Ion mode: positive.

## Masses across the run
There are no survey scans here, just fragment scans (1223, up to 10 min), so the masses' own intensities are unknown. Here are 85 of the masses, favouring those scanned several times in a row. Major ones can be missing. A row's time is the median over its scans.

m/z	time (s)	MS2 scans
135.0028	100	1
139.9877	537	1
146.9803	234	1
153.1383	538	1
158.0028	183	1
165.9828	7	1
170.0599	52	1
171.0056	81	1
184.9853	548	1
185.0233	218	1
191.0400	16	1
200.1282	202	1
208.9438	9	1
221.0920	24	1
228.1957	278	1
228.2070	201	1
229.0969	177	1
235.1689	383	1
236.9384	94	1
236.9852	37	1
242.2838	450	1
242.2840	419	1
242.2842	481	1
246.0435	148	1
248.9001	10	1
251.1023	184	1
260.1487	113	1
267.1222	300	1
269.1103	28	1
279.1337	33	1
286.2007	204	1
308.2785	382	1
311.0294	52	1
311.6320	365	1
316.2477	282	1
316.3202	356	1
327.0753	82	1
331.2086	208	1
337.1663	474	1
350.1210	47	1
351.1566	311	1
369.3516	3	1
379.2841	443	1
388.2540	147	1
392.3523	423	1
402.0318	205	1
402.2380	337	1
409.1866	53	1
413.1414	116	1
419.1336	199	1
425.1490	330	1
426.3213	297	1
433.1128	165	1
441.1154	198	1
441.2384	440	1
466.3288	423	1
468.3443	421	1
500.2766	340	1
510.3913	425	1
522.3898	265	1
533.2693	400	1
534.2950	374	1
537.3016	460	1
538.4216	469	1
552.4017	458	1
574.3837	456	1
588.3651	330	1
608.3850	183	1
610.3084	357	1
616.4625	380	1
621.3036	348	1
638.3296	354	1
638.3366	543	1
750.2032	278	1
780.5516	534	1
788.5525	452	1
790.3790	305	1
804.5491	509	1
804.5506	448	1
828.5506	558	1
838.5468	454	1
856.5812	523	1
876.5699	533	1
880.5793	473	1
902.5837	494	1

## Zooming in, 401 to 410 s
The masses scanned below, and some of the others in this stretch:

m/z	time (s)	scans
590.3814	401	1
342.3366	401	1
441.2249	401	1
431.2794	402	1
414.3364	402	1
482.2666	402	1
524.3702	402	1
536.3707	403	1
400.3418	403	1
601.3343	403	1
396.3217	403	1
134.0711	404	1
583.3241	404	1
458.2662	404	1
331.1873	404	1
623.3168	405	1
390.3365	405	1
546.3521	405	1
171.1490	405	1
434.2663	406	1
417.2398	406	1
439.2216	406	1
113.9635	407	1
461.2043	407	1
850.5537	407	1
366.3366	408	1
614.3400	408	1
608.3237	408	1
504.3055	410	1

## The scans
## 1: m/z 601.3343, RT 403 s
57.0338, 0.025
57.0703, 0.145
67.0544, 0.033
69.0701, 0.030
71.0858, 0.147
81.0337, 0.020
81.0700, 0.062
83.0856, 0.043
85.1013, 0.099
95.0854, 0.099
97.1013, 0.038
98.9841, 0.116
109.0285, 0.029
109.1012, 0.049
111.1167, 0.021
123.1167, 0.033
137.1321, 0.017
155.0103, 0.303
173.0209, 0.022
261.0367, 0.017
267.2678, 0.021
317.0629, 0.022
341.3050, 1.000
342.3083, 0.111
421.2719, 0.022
Fragments: 341.3050 C21H41O3+, 155.0103 C3H8O5P+, 71.0858 C5H11+. Likely the lipid LPI 18:0 (C27H53O12P, [M+H]+).

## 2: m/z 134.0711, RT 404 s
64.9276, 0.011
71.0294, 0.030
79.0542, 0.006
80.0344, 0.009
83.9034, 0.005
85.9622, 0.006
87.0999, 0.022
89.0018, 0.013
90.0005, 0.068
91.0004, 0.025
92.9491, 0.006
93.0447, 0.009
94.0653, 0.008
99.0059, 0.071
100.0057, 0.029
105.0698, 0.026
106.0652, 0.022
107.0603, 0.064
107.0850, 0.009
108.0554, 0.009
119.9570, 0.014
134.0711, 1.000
Assigned product ions: 108.0554 C5H6N3+, 107.0603 C6H7N2+, 93.0447 C5H5N2+. Ion C7H8N3+, likely [M+H]+ of C7H7N3; structure open.

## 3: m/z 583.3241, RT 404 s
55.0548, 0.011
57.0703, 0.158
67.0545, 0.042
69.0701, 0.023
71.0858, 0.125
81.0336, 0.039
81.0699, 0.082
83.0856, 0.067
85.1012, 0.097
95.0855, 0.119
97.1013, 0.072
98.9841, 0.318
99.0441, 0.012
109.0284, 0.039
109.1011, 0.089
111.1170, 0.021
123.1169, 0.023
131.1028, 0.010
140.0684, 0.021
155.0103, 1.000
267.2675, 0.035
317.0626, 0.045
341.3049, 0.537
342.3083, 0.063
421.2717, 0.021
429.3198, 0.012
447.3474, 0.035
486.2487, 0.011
Elutes with scan 1, and together they fit one molecule, C27H53O12P, as [M+H]+ there and [M+H-H2O]+ here. Assigned ions: 341.3049 C21H41O3+, 155.0103 C3H8O5P+, 98.9841 H4O4P+, 95.0855 C7H11+, 71.0858 C5H11+, 57.0703 C4H9+. Likely the lipid LPI 18:0 (C27H53O12P, [M+H-H2O]+).

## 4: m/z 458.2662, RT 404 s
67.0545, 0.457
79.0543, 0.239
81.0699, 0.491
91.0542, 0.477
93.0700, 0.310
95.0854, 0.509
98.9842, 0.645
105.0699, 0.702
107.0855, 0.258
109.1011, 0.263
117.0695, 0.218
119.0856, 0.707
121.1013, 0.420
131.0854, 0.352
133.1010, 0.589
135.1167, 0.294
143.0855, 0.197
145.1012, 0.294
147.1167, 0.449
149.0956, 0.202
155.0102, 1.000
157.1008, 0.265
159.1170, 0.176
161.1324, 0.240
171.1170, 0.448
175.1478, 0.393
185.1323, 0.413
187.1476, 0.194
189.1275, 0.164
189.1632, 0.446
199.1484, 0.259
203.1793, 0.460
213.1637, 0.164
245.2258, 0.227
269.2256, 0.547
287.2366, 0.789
Candidate ion formulas, none certain: C23H41NO6P+ 0.79. If right, neutral C23H40NO6P, [M+H]+. Fragments with one fitting formula: 133.1010 C10H13+, 119.0856 C9H11+, 105.0699 C8H9+, 95.0854 C7H11+, 81.0699 C6H9+.

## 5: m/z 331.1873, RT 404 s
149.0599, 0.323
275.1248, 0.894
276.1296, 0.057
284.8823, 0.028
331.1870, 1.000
Best ion formula, uncertain: C18H28NaO4+. A better scan would help confirm this.

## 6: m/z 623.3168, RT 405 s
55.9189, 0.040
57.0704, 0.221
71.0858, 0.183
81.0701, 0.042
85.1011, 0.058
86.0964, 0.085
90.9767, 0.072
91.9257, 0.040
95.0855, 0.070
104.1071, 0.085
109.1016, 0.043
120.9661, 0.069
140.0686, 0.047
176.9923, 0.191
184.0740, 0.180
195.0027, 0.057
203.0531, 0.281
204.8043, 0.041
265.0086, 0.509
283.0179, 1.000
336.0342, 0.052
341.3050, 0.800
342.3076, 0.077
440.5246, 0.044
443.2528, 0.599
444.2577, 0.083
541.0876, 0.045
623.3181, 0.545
Elutes with scan 1, and together they fit one molecule, C27H53O12P, as [M+H]+ there and [M+Na]+ here. Assigned ions: 443.2528 C21H41NaO6P+, 341.3050 C21H41O3+, 283.0179 C6H13NaO9P+, 265.0086 C6H11NaO8P+, 203.0531 C6H12NaO6+, 57.0704 C4H9+. Likely the lipid LPI 18:0 (C27H53O12P, [M+Na]+).

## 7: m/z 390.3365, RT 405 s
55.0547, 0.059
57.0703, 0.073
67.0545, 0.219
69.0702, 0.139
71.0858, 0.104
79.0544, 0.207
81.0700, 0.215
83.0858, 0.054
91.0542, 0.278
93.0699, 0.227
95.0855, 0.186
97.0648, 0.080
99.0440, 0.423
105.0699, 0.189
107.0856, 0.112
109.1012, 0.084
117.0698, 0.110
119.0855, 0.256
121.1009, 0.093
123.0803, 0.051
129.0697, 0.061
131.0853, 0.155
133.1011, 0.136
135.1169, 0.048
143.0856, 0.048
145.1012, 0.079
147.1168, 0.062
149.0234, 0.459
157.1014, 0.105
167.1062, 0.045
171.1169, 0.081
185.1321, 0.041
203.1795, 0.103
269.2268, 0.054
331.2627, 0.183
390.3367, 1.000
Assigned ions: 119.0855 C9H11+, 99.0440 C5H7O2+, 93.0699 C7H9+, 91.0542 C7H7+. Best ion formula, uncertain: C25H44NO2+.

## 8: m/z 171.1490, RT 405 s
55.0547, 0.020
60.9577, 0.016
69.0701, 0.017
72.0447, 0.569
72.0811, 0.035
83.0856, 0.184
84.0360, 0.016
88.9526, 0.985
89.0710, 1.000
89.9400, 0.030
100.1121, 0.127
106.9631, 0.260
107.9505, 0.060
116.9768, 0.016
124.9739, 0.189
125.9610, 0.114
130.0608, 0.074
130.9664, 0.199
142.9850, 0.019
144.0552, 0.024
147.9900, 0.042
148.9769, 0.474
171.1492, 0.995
Assigned product ions: 89.0710 C3H9N2O+, 72.0447 C3H6NO+. Ion C9H19N2O+, likely [M+H]+ of C9H18N2O; structure open.

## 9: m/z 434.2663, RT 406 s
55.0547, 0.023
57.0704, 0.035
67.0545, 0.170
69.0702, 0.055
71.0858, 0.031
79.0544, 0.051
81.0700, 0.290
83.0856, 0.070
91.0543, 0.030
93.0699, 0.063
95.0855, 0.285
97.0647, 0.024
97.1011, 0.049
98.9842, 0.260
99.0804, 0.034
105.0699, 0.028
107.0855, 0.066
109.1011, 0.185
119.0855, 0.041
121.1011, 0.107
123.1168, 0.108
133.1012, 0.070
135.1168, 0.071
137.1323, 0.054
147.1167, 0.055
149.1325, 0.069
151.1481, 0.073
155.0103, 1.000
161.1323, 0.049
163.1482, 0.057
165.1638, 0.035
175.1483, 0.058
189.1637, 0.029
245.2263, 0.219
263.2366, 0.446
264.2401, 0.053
Fragments: 263.2366 C18H31O+, 155.0103 C3H8O5P+, 81.0700 C6H9+. Best ion formula, uncertain: C21H41NO6P+.
Possible structures for C21H37O6P [M+NH4]+ (probability): CPA(18:2(9Z,12Z)/0:0), CCCCCC=CCC=CCCCCCCCC(=O)OCC1COP(=O)(O)O1 (0.44) | not listed (0.56)

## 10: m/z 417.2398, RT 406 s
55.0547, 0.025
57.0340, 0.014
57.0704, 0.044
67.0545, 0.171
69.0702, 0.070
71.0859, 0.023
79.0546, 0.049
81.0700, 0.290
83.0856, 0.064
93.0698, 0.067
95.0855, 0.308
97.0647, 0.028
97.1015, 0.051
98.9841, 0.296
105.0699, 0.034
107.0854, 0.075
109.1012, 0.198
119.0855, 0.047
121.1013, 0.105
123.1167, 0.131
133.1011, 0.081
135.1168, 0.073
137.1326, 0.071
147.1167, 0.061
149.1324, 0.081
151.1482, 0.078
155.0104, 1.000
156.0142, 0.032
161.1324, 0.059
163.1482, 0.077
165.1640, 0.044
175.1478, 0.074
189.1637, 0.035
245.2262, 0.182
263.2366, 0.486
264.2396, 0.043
Fragment formulas: 263.2366 C18H31O+, 155.0104 C3H8O5P+, 95.0855 C7H11+. Best ion formula, uncertain: C21H38O6P+.
Possible structures for C21H37O6P [M+H]+ (probability): CPA(18:2(9Z,12Z)/0:0), CCCCCC=CCC=CCCCCCCCC(=O)OCC1COP(=O)(O)O1 (0.43) | not listed (0.57)

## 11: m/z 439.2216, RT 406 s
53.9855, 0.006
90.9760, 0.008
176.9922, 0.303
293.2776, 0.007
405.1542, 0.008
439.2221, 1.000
Best ion formula, uncertain: C21H37NaO6P+.
Possible structures for C21H37O6P [M+Na]+ (probability): CPA(18:2(9Z,12Z)/0:0), CCCCCC=CCC=CCCCCCCCC(=O)OCC1COP(=O)(O)O1 (0.22) | not listed (0.78)

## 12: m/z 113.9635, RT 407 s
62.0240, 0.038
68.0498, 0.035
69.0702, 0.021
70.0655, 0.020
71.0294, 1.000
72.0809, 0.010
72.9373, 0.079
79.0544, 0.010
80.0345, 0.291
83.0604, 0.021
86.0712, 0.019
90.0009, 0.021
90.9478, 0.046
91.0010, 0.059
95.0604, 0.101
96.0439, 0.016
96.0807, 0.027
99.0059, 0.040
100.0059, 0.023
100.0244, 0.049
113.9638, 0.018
Probably not a sample metabolite as such: iron adduct ion, FeC2H4NO+. A better scan would help confirm this.

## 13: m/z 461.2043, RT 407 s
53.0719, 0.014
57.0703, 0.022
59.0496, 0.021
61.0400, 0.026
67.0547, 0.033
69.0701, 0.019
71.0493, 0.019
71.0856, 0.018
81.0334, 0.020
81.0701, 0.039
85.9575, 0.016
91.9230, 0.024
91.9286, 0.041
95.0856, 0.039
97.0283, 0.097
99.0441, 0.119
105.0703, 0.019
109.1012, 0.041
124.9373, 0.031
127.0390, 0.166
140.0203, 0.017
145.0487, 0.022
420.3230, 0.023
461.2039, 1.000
Fragments with one fitting formula: 127.0390 C6H7O3+, 109.1012 C8H13+, 99.0441 C5H7O2+, 97.0283 C5H5O2+, 81.0701 C6H9+.

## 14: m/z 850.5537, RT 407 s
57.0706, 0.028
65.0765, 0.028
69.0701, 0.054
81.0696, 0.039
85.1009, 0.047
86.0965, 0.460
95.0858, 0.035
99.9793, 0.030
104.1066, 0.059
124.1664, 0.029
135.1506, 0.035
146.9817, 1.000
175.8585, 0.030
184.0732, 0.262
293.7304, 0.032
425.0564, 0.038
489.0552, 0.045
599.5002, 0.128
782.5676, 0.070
Fragments with one fitting formula: 104.1066 C5H14NO+, 86.0965 C5H12N+, 69.0701 C5H9+.

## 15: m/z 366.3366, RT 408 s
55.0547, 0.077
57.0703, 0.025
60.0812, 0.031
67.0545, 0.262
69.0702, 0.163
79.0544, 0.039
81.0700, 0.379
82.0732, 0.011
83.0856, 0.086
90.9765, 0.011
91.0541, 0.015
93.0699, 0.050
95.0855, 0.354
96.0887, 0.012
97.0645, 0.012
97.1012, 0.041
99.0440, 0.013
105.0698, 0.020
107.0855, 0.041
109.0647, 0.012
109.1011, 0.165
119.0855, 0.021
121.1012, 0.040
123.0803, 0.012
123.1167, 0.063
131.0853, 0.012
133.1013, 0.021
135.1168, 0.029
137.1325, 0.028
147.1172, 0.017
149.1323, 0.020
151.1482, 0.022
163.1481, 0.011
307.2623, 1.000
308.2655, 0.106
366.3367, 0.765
Assigned product ions: 307.2623 C20H35O2+, 109.1011 C8H13+, 95.0855 C7H11+, 81.0700 C6H9+, 69.0702 C5H9+, 67.0545 C5H7+. A weak lead: FA 18:2 ester of choline, C23H44NO2, [M]+.

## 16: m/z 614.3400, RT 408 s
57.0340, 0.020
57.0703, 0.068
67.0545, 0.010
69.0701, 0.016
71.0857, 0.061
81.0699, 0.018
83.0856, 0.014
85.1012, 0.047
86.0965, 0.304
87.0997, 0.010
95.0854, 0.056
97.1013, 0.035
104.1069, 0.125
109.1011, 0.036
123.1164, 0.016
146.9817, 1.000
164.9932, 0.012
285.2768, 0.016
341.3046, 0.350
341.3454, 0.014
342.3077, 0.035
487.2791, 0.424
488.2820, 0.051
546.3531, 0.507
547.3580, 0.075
Fragments with one fitting formula: 104.1069 C5H14NO+, 95.0854 C7H11+, 86.0965 C5H12N+, 71.0857 C5H11+, 57.0703 C4H9+. Possible markers: 86.0965 (leucine or isoleucine immonium).

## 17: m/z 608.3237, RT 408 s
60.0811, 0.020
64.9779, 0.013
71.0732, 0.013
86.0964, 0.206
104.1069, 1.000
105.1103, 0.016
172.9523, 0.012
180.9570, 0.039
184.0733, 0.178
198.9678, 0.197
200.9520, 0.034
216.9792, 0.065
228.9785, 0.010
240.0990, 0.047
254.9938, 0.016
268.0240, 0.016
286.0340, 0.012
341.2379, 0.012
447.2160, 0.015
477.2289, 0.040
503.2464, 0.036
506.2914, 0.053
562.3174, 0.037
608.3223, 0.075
Candidate ion formulas, none certain: C30H51NNaO8S+ 0.10. Fragments with one fitting formula: 104.1069 C5H14NO+, 86.0964 C5H12N+. Possible markers: 104.1069 (choline).

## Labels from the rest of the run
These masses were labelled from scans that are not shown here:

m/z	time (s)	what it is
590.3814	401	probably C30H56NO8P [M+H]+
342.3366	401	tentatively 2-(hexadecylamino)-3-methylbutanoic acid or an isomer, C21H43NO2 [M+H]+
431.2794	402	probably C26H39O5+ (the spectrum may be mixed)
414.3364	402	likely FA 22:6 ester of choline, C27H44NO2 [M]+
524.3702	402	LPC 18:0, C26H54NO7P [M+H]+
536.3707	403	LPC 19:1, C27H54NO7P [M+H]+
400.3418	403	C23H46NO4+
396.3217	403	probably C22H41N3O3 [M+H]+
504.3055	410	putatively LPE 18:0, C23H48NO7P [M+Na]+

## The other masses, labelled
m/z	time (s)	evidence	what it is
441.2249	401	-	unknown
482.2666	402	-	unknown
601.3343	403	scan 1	likely LPI 18:0, C27H53O12P [M+H]+
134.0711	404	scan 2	probably C7H7N3 [M+H]+
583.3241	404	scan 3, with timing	probably [M+H-H2O]+ of the molecule that gives 601.3343 (likely LPI 18:0)
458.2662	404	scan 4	unknown
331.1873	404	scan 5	tentatively C18H28NaO4+
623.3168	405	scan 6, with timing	probably [M+Na]+ of the molecule that gives 601.3343 (likely LPI 18:0)
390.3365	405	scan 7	tentatively C25H44NO2+
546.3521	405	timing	probably [M+Na]+ of the molecule that gives 524.3702 (LPC 18:0)
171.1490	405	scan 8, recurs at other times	probably C9H18N2O [M+H]+ (perhaps background, or a peak's tail)
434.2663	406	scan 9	tentatively C21H41NO6P+
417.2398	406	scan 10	tentatively C21H38O6P+
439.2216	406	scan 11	tentatively C21H37NaO6P+
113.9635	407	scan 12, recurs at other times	probably an iron adduct ion (perhaps background, or a peak's tail)
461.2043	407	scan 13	unknown
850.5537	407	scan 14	unknown
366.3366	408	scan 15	tentatively FA 18:2 ester of choline, C23H44NO2 [M]+
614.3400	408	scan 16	unknown
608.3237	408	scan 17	unknown

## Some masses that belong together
- At 402 s, 2 masses probably come from one molecule, LPC 18:0 (C26H54NO7P): 524.3702 [M+H]+ and 546.3521 [M+Na]+.
- At 403 s, 3 masses probably come from one molecule, likely LPI 18:0 (C27H53O12P): 601.3343 [M+H]+, 623.3168 [M+Na]+ and 583.3241 [M+H-H2O]+.